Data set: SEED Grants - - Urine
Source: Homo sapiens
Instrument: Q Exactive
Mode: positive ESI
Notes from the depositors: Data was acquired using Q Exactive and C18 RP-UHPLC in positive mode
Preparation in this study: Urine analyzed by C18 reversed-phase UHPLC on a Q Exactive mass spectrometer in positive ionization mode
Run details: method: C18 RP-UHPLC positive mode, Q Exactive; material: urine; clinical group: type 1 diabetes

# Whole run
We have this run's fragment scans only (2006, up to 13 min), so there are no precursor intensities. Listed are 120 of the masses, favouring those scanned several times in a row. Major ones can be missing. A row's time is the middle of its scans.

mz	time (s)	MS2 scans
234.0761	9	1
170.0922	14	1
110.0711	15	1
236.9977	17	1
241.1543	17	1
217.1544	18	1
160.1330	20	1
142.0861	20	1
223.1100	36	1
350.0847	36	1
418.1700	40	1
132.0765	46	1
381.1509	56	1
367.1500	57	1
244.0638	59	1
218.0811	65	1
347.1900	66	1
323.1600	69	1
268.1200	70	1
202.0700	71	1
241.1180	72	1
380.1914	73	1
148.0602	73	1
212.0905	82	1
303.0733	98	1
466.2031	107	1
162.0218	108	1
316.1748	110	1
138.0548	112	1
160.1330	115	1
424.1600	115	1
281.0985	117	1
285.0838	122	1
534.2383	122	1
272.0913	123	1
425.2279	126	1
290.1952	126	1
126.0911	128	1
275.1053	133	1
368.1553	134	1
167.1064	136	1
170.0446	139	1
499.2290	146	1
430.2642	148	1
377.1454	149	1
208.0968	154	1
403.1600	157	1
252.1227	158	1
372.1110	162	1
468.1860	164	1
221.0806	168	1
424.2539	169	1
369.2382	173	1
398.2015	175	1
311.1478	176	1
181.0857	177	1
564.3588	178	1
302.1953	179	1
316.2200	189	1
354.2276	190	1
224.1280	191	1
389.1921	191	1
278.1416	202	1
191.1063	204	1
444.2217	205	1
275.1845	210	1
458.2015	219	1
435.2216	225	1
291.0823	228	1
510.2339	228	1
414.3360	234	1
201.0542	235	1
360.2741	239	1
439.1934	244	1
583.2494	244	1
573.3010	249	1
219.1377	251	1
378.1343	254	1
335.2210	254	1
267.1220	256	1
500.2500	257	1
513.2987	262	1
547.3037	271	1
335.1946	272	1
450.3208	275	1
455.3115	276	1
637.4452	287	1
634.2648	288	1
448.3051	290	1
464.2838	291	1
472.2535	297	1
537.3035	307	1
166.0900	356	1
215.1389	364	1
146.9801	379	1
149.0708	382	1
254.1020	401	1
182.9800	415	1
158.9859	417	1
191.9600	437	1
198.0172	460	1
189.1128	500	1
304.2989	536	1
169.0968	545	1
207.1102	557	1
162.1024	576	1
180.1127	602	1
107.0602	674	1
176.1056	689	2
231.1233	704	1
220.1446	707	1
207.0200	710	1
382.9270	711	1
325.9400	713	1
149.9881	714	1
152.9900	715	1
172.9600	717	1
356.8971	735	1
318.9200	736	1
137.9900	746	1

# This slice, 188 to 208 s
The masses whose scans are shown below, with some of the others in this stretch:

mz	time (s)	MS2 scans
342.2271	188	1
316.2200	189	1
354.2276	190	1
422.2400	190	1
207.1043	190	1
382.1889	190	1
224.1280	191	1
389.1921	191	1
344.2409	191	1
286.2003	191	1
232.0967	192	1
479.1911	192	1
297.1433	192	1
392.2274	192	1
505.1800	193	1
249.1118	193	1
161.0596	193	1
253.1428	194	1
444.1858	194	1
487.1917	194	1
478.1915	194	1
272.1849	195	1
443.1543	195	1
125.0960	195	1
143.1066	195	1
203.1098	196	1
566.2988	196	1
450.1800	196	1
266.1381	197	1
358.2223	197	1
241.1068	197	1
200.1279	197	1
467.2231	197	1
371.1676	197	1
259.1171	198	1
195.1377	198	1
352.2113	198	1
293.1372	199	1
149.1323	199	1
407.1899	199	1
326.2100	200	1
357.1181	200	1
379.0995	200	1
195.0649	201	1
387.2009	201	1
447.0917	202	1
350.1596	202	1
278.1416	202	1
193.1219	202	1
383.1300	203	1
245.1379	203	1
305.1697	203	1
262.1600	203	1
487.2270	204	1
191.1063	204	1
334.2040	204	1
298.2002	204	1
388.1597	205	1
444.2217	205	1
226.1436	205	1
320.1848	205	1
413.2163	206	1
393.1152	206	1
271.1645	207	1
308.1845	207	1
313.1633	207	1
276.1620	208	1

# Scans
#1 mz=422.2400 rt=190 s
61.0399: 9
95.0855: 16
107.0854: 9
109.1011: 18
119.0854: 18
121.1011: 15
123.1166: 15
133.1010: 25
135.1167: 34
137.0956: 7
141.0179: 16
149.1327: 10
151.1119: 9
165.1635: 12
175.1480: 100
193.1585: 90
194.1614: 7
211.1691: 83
Small ions: 165.1635 C12H21+, 151.1119 C10H15O+, 149.1327 C11H17+, 137.0956 C9H13O+, 135.1167 C10H15+, 133.1010 C10H13+, 123.1166 C9H15+, 121.1011 C9H13+, 119.0854 C9H11+, 109.1011 C8H13+, 107.0854 C8H11+, 95.0855 C7H11+.

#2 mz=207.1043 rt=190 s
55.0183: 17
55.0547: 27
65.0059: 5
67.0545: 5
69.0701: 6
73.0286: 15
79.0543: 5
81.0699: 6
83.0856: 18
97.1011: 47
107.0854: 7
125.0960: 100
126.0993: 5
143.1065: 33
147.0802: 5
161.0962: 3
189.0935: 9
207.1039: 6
The ion is C9H19O3S+.
Peaks: 55.0183 C3H3O+ | 55.0547 C4H7+ | 65.0059 CH5OS+ | 67.0545 C5H7+ | 69.0701 C5H9+ | 73.0286 C3H5O2+ | 79.0543 C6H7+ | 81.0699 C6H9+ | 83.0856 C6H11+ | 97.1011 C7H13+ | 107.0854 C8H11+ | 125.0960 C8H13O+ | 143.1065 C8H15O2+ (CH4OS lost) | 189.0935 C9H17O2S+ (H2O lost) | 207.1039 C9H19O3S+ (precursor)

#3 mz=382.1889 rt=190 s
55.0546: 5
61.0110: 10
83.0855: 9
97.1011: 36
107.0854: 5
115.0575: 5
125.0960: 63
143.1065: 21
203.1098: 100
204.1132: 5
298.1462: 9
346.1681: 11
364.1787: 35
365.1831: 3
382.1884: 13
Ion formula probably C16H32NO7S+.
Peaks: 55.0546 C4H7+ | 61.0110 C2H5S+ | 83.0855 C6H11+ | 97.1011 C7H13+ | 107.0854 C8H11+ | 115.0575 C6H11S+ | 125.0960 C8H13O+ | 143.1065 C8H15O2+ | 203.1098 C10H19O2S+ | 298.1462 C15H24NO3S+ | 346.1681 C16H28NO5S+ (2 H2O lost) | 364.1787 C16H30NO6S+ (H2O lost) | 382.1884 C16H32NO7S+ (precursor)

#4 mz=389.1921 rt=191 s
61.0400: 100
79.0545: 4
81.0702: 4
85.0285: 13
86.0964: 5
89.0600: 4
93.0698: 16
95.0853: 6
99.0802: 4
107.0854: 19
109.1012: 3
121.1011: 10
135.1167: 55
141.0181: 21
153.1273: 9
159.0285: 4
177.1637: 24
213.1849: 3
Small ions: 153.1273 C10H17O+, 141.0181 C6H5O4+, 135.1167 C10H15+, 121.1011 C9H13+, 107.0854 C8H11+, 95.0853 C7H11+, 93.0698 C7H9+, 85.0285 C4H5O2+. Formula candidates: C17H29N2O8+, score 0.17.

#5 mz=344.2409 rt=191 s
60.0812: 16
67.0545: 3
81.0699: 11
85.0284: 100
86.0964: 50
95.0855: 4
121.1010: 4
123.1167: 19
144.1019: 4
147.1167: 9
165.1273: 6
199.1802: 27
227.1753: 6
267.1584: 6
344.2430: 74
Tentatively the lipid CAR 11:1;O (C18H33NO5, [M+H]+).
Peaks: 60.0812 C3H10N+ | 81.0699 C6H9+ | 85.0284 C4H5O2+ | 86.0964 C5H12N+ | 123.1167 C9H15+ | 144.1019 C7H14NO2+ | 147.1167 C11H15+ | 165.1273 C11H17O+ | 267.1584 C15H23O4+ | 344.2430 C18H34NO5+ (precursor)

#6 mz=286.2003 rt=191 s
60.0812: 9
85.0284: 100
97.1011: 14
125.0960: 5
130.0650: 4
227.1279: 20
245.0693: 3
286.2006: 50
Ion formula probably C15H28NO4+.
Peaks: 60.0812 C3H10N+ | 85.0284 C4H5O2+ | 97.1011 C7H13+ | 125.0960 C8H13O+ | 227.1279 C12H19O4+ (C3H9N lost) | 286.2006 C15H28NO4+ (precursor)

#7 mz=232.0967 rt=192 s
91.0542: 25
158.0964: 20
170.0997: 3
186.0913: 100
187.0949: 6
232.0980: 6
Likely formula C13H13NO3 ([M+H]+, ion C13H14NO3+).
Peaks: 91.0542 C7H7+ | 158.0964 C11H12N+ (C2H2O3 lost) | 186.0913 C12H12NO+ (CH2O2 lost) | 232.0980 C13H14NO3+ (precursor)

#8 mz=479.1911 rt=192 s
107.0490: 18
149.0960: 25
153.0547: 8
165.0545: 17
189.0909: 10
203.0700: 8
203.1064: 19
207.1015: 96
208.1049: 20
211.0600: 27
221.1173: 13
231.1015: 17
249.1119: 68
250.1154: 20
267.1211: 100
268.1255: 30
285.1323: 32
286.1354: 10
Likely formula C24H30O10 ([M+H]+, ion C24H31O10+). This scan alone may not settle the call.
Peaks: 107.0490 C7H7O+ | 149.0960 C10H13O+ | 153.0547 C8H9O3+ | 165.0545 C9H9O3+ | 189.0909 C12H13O2+ | 203.0700 C12H11O3+ | 203.1064 C13H15O2+ | 207.1015 C12H15O3+ | 211.0600 C10H11O5+ | 221.1173 C13H17O3+ | 231.1015 C14H15O3+ | 249.1119 C14H17O4+ | 285.1323 C14H21O6+

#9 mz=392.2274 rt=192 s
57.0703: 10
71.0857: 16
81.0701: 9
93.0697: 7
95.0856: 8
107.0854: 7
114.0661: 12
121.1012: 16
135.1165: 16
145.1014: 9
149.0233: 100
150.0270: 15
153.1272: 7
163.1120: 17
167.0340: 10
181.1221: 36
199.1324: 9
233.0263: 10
Likely formula C18H30O8 ([M+NH4]+, ion C18H34NO8+).
Peaks: 57.0703 C4H9+ | 71.0857 C5H11+ | 81.0701 C6H9+ | 93.0697 C7H9+ | 95.0856 C7H11+ | 107.0854 C8H11+ | 121.1012 C9H13+ | 135.1165 C10H15+ | 145.1014 C11H13+ | 149.0233 C8H5O3+ | 153.1272 C10H17O+ | 163.1120 C11H15O+ | 167.0340 C8H7O4+ | 181.1221 C11H17O2+ | 199.1324 C11H19O3+

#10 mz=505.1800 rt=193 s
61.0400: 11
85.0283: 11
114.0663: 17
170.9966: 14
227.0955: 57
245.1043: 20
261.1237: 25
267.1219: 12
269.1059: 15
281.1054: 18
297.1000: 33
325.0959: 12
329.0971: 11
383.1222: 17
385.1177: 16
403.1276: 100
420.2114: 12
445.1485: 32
Small ions: 114.0663 C4H8N3O+, 85.0283 C4H5O2+.

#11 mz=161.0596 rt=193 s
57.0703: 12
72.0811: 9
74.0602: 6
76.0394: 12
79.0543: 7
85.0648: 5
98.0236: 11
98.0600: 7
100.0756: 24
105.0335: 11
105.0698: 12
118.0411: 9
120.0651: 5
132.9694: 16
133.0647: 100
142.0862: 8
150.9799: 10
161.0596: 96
The ion is C10H9O2+.
Candidates for C10H10O3 [M+H-H2O]+, with the chance of each: 4-Methoxycinnamic acid, COc1ccc(C=CC(=O)O)cc1 0.28 | Methyl 4-hydroxycinnamate, COC(=O)C=Cc1ccc(O)cc1 0.04 | something else 0.68
Peaks: 79.0543 C6H7+ (C4H2O2 lost) | 105.0335 C7H5O+ (C3H4O lost) | 105.0698 C8H9+ (C2O2 lost) | 133.0647 C9H9O+ (CO lost) | 161.0596 C10H9O2+ (precursor)

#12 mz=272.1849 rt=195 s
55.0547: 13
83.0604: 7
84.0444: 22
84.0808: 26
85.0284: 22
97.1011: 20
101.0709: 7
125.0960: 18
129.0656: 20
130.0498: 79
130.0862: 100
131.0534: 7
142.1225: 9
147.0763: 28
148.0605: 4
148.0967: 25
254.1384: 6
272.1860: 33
Ion formula probably C14H26NO4+.
Peaks: 55.0547 C4H7+ | 84.0444 C4H6NO+ | 84.0808 C5H10N+ | 85.0284 C4H5O2+ | 97.1011 C7H13+ | 125.0960 C8H13O+ | 130.0498 C5H8NO3+ | 130.0862 C6H12NO2+ | 142.1225 C8H16NO+ | 148.0605 C5H10NO4+ | 148.0967 C6H14NO3+ | 272.1860 C14H26NO4+ (precursor)

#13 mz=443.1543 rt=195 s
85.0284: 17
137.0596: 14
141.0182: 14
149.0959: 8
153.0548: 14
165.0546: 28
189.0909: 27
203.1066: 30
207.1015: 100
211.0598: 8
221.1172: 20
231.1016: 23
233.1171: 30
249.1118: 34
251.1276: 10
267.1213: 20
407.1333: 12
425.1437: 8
The ion is C20H27O11+.
Peaks: 85.0284 C4H5O2+ | 137.0596 C8H9O2+ | 141.0182 C6H5O4+ | 149.0959 C10H13O+ | 153.0548 C8H9O3+ | 165.0546 C9H9O3+ | 189.0909 C12H13O2+ | 203.1066 C13H15O2+ | 207.1015 C12H15O3+ | 211.0598 C10H11O5+ | 221.1172 C13H17O3+ | 231.1016 C14H15O3+ | 233.1171 C14H17O3+ | 249.1118 C14H17O4+ | 251.1276 C14H19O4+ | 407.1333 C20H23O9+ (2 H2O lost) | 425.1437 C20H25O10+ (H2O lost)

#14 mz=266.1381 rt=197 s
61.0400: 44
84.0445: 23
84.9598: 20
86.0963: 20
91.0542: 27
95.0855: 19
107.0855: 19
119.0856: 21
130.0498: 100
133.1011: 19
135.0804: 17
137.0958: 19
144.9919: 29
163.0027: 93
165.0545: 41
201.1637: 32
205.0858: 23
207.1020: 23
Ion formula probably C14H20NO4+.
Peaks: 84.0445 C4H6NO+ | 86.0963 C5H12N+ | 91.0542 C7H7+ | 95.0855 C7H11+ | 107.0855 C8H11+ | 119.0856 C9H11+ | 130.0498 C5H8NO3+ | 133.1011 C10H13+ | 135.0804 C9H11O+ | 137.0958 C9H13O+ | 165.0545 C9H9O3+ | 205.0858 C12H13O3+ (C2H7NO lost) | 207.1020 C12H15O3+ (C2H5NO lost)

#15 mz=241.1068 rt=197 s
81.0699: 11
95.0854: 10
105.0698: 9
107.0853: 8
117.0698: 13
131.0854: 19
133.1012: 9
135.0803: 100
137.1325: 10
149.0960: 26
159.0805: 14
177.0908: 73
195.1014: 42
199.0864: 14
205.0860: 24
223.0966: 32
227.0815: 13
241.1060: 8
Likely formula C12H16O5 ([M+H]+, ion C12H17O5+).
Peaks: 81.0699 C6H9+ | 95.0854 C7H11+ | 105.0698 C8H9+ | 107.0853 C8H11+ | 117.0698 C9H9+ | 131.0854 C10H11+ | 133.1012 C10H13+ | 135.0803 C9H11O+ | 149.0960 C10H13O+ (C2H4O4 lost) | 159.0805 C11H11O+ | 177.0908 C11H13O2+ (CH2O2 + H2O lost) | 195.1014 C11H15O3+ (CH2O2 lost) | 205.0860 C12H13O3+ (2 H2O lost) | 223.0966 C12H15O4+ (H2O lost) | 241.1060 C12H17O5+ (precursor)

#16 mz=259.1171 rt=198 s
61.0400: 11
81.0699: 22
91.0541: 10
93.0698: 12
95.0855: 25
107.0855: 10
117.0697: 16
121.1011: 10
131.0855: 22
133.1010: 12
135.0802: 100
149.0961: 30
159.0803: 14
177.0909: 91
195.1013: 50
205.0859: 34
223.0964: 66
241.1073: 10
Likely formula C12H18O6 ([M+H]+, ion C12H19O6+).
Peaks: 81.0699 C6H9+ | 91.0541 C7H7+ | 93.0698 C7H9+ | 95.0855 C7H11+ | 107.0855 C8H11+ | 117.0697 C9H9+ | 121.1011 C9H13+ | 131.0855 C10H11+ | 133.1010 C10H13+ | 135.0802 C9H11O+ | 149.0961 C10H13O+ | 159.0803 C11H11O+ | 177.0909 C11H13O2+ | 195.1013 C11H15O3+ (CH2O2 + H2O lost) | 205.0859 C12H13O3+ (3 H2O lost) | 223.0964 C12H15O4+ (2 H2O lost) | 241.1073 C12H17O5+ (H2O lost)

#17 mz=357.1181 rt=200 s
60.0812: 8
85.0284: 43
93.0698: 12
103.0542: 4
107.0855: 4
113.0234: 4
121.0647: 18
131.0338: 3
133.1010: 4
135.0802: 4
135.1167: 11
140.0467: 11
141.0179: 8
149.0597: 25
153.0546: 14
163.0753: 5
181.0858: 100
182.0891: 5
Likely formula C16H20O9 ([M+H]+, ion C16H21O9+).
Peaks: 85.0284 C4H5O2+ | 93.0698 C7H9+ | 103.0542 C8H7+ | 113.0234 C5H5O3+ | 121.0647 C8H9O+ | 135.0802 C9H11O+ | 135.1167 C10H15+ | 140.0467 C7H8O3+• | 141.0179 C6H5O4+ | 149.0597 C9H9O2+ | 153.0546 C8H9O3+ | 163.0753 C10H11O2+ | 181.0858 C10H13O3+

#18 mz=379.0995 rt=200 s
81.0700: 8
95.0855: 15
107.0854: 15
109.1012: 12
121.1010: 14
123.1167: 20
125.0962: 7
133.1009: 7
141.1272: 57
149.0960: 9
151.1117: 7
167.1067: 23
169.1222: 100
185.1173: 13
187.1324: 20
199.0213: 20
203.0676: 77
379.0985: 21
Elutes with scan 17, and together they fit one molecule, C16H20O9, as [M+H]+ there and [M+Na]+ here. So this ion is probably C16H20NaO9+.
Peaks: 81.0700 C6H9+ | 95.0855 C7H11+ | 107.0854 C8H11+ | 109.1012 C8H13+ | 121.1010 C9H13+ | 123.1167 C9H15+ | 125.0962 C8H13O+ | 133.1009 C10H13+ | 141.1272 C9H17O+ | 149.0960 C10H13O+ | 151.1117 C10H15O+ | 167.1067 C10H15O2+ | 169.1222 C10H17O2+ | 185.1173 C10H17O3+ | 199.0213 C6H8NaO6+ | 203.0676 C10H12NaO3+ | 379.0985 C16H20NaO9+ (precursor)

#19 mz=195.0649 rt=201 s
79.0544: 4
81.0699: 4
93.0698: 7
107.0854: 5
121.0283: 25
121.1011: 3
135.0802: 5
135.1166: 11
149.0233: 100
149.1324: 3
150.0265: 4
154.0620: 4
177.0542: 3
The ion is C10H11O4+.
Peaks: 93.0698 C7H9+ | 107.0854 C8H11+ (C2O4 lost) | 121.0283 C7H5O2+ (C3H6O2 lost) | 149.0233 C8H5O3+ (C2H6O lost)

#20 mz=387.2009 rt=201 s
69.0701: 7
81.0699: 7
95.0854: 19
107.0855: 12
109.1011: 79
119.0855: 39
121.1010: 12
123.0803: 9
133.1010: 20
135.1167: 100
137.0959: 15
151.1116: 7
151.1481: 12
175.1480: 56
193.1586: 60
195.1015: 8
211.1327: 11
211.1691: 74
Likely formula C19H30O8 ([M+H]+, ion C19H31O8+).
Peaks: 69.0701 C5H9+ | 81.0699 C6H9+ | 95.0854 C7H11+ | 107.0855 C8H11+ | 109.1011 C8H13+ | 119.0855 C9H11+ | 121.1010 C9H13+ | 123.0803 C8H11O+ | 133.1010 C10H13+ | 135.1167 C10H15+ | 137.0959 C9H13O+ | 151.1116 C10H15O+ | 151.1481 C11H19+ | 175.1480 C13H19+ | 193.1586 C13H21O+ | 195.1015 C11H15O3+ | 211.1327 C12H19O3+ | 211.1691 C13H23O2+

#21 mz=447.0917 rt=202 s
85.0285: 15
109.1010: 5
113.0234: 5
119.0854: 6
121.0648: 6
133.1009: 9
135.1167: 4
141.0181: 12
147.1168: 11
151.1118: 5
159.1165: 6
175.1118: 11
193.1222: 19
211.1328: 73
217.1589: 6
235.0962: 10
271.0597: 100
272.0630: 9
The ion is C21H19O11+.
Peaks: 85.0285 C4H5O2+ | 113.0234 C5H5O3+ | 119.0854 C9H11+ | 121.0648 C8H9O+ | 133.1009 C10H13+ | 141.0181 C6H5O4+ | 235.0962 C13H15O4+ | 271.0597 C15H11O5+

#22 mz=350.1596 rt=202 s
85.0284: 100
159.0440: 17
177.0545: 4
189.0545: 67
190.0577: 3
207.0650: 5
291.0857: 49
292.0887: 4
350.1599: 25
The ion is C18H24NO6+.
Peaks: 85.0284 C4H5O2+ | 159.0440 C10H7O2+ | 177.0545 C10H9O3+ | 189.0545 C11H9O3+ | 207.0650 C11H11O4+ | 291.0857 C15H15O6+ (C3H9N lost) | 350.1599 C18H24NO6+ (precursor)

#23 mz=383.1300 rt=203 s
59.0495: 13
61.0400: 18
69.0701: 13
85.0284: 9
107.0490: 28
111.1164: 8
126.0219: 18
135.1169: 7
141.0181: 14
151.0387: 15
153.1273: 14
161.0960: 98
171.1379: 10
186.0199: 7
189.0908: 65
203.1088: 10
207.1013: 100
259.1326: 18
Ion formula probably C16H24NaO9+. This ion alone may not settle the call.
Peaks: 59.0495 C3H7O+ | 69.0701 C5H9+ | 85.0284 C4H5O2+ | 107.0490 C7H7O+ | 111.1164 C8H15+ | 135.1169 C10H15+ | 141.0181 C6H5O4+ | 151.0387 C8H7O3+ | 153.1273 C10H17O+ | 161.0960 C11H13O+ | 171.1379 C10H19O2+ | 189.0908 C12H13O2+ | 207.1013 C12H15O3+

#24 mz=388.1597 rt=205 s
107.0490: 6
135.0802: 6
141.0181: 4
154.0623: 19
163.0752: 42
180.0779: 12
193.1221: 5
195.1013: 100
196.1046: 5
Likely formula C17H22O9 ([M+NH4]+, ion C17H26NO9+).
Candidates for C17H22O9 [M+NH4]+, with the chance of each: C=CCc1cc(OC)c(OC2OC(C(=O)O)C(O)C(O)C2O)c(OC)c1 (in silico) 0.16 | C=CCc1cc(OC)c(OC)c(OC2OC(C(=O)O)C(O)C(O)C2O)c1 (in silico) 0.04 | something else 0.80
Peaks: 107.0490 C7H7O+ | 135.0802 C9H11O+ | 141.0181 C6H5O4+ | 154.0623 C8H10O3+• | 163.0752 C10H11O2+ | 180.0779 C10H12O3+• | 193.1221 C12H17O2+ | 195.1013 C11H15O3+

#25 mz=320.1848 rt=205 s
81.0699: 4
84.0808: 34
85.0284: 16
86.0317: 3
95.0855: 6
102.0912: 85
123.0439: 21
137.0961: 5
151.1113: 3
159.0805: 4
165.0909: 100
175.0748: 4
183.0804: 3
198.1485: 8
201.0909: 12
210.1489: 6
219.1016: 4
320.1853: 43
The ion is C18H26NO4+.
Peaks: 81.0699 C6H9+ | 84.0808 C5H10N+ | 85.0284 C4H5O2+ | 95.0855 C7H11+ | 102.0912 C5H12NO+ | 123.0439 C7H7O2+ | 137.0961 C9H13O+ | 159.0805 C11H11O+ | 165.0909 C10H13O2+ | 175.0748 C11H11O2+ | 198.1485 C11H20NO2+ | 201.0909 C13H13O2+ | 210.1489 C12H20NO2+ | 320.1853 C18H26NO4+ (precursor)

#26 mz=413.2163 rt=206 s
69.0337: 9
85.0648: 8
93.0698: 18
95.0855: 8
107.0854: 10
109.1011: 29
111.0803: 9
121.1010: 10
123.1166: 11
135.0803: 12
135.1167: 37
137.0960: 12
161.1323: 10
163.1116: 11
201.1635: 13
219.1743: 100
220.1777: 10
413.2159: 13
Likely formula C21H32O8 ([M+H]+, ion C21H33O8+).
Peaks: 69.0337 C4H5O+ | 85.0648 C5H9O+ | 93.0698 C7H9+ | 95.0855 C7H11+ | 107.0854 C8H11+ | 109.1011 C8H13+ | 111.0803 C7H11O+ | 121.1010 C9H13+ | 123.1166 C9H15+ | 135.0803 C9H11O+ | 135.1167 C10H15+ | 137.0960 C9H13O+ | 161.1323 C12H17+ | 163.1116 C11H15O+ | 201.1635 C15H21+ | 219.1743 C15H23O+ | 413.2159 C21H33O8+ (precursor)

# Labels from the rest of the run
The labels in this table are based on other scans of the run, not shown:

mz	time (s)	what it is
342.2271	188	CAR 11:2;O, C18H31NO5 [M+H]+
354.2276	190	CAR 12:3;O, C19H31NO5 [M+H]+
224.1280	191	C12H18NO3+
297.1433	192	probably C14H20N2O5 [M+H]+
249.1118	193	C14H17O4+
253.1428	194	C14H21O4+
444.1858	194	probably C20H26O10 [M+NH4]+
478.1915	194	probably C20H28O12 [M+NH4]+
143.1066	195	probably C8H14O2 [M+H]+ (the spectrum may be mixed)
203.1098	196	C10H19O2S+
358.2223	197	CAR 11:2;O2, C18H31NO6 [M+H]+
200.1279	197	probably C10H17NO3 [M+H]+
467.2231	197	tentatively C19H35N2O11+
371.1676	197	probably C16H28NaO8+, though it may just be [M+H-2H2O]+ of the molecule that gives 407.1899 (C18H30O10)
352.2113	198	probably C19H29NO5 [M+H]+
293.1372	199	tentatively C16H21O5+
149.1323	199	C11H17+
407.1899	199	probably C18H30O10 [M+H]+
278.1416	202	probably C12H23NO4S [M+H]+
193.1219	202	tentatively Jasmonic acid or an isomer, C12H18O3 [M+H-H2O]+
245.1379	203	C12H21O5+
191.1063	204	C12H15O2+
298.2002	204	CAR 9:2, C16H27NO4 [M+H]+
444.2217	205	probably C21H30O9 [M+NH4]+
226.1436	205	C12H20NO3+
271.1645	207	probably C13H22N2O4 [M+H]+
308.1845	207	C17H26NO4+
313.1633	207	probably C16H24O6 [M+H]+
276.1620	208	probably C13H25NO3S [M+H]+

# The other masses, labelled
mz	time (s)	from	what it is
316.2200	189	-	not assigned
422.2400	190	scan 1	not assigned
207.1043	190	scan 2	C9H19O3S+
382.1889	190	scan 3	tentatively C16H32NO7S+
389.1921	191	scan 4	not assigned
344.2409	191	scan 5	tentatively CAR 11:1;O, C18H33NO5 [M+H]+
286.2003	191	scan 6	tentatively C15H28NO4+
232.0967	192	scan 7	probably C13H13NO3 [M+H]+
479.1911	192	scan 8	probably C24H30O10 [M+H]+
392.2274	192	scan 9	probably C18H30O8 [M+NH4]+
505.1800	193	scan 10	not assigned
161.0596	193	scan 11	C10H9O2+
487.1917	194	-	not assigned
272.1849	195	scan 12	tentatively C14H26NO4+
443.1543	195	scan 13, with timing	probably [M+H-H2O]+ of the molecule that gives 478.1915 (C20H28O12)
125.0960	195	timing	probably [M+H-H2O]+ of the molecule that gives 143.1066 (C8H14O2)
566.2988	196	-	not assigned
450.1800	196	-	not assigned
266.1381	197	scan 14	tentatively C14H20NO4+
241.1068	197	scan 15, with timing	probably [M+H-H2O]+ of the molecule that gives 259.1171 (C12H18O6)
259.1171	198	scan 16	probably C12H18O6 [M+H]+
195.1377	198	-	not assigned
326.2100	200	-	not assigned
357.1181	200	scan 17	probably C16H20O9 [M+H]+
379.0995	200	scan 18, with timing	probably [M+Na]+ of the molecule that gives 357.1181 (C16H20O9)
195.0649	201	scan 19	C10H11O4+
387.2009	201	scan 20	probably C19H30O8 [M+H]+
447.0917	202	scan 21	C21H19O11+
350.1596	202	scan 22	C18H24NO6+
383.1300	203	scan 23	tentatively C16H24NaO9+
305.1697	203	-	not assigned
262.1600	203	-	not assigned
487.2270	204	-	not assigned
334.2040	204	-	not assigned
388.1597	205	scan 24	probably C17H22O9 [M+NH4]+
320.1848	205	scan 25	C18H26NO4+
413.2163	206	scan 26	probably C21H32O8 [M+H]+
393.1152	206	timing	probably [M+Na]+ of the molecule that gives 388.1597 (C17H22O9)

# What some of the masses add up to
- At 194 s, 2 masses probably come from one molecule, C20H28O12: 478.1915 [M+NH4]+ and 443.1543 [M+H-H2O]+.
- At 195 s, 2 masses probably come from one molecule, C8H14O2: 143.1066 [M+H]+ and 125.0960 [M+H-H2O]+.
- At 198 s, 2 masses probably come from one molecule, C12H18O6: 259.1171 [M+H]+ and 241.1068 [M+H-H2O]+.
- At 200 s, 2 masses probably come from one molecule, C16H20O9: 357.1181 [M+H]+ and 379.0995 [M+Na]+.
- At 205 s, 2 masses probably come from one molecule, C17H22O9: 388.1597 [M+NH4]+ and 393.1152 [M+Na]+.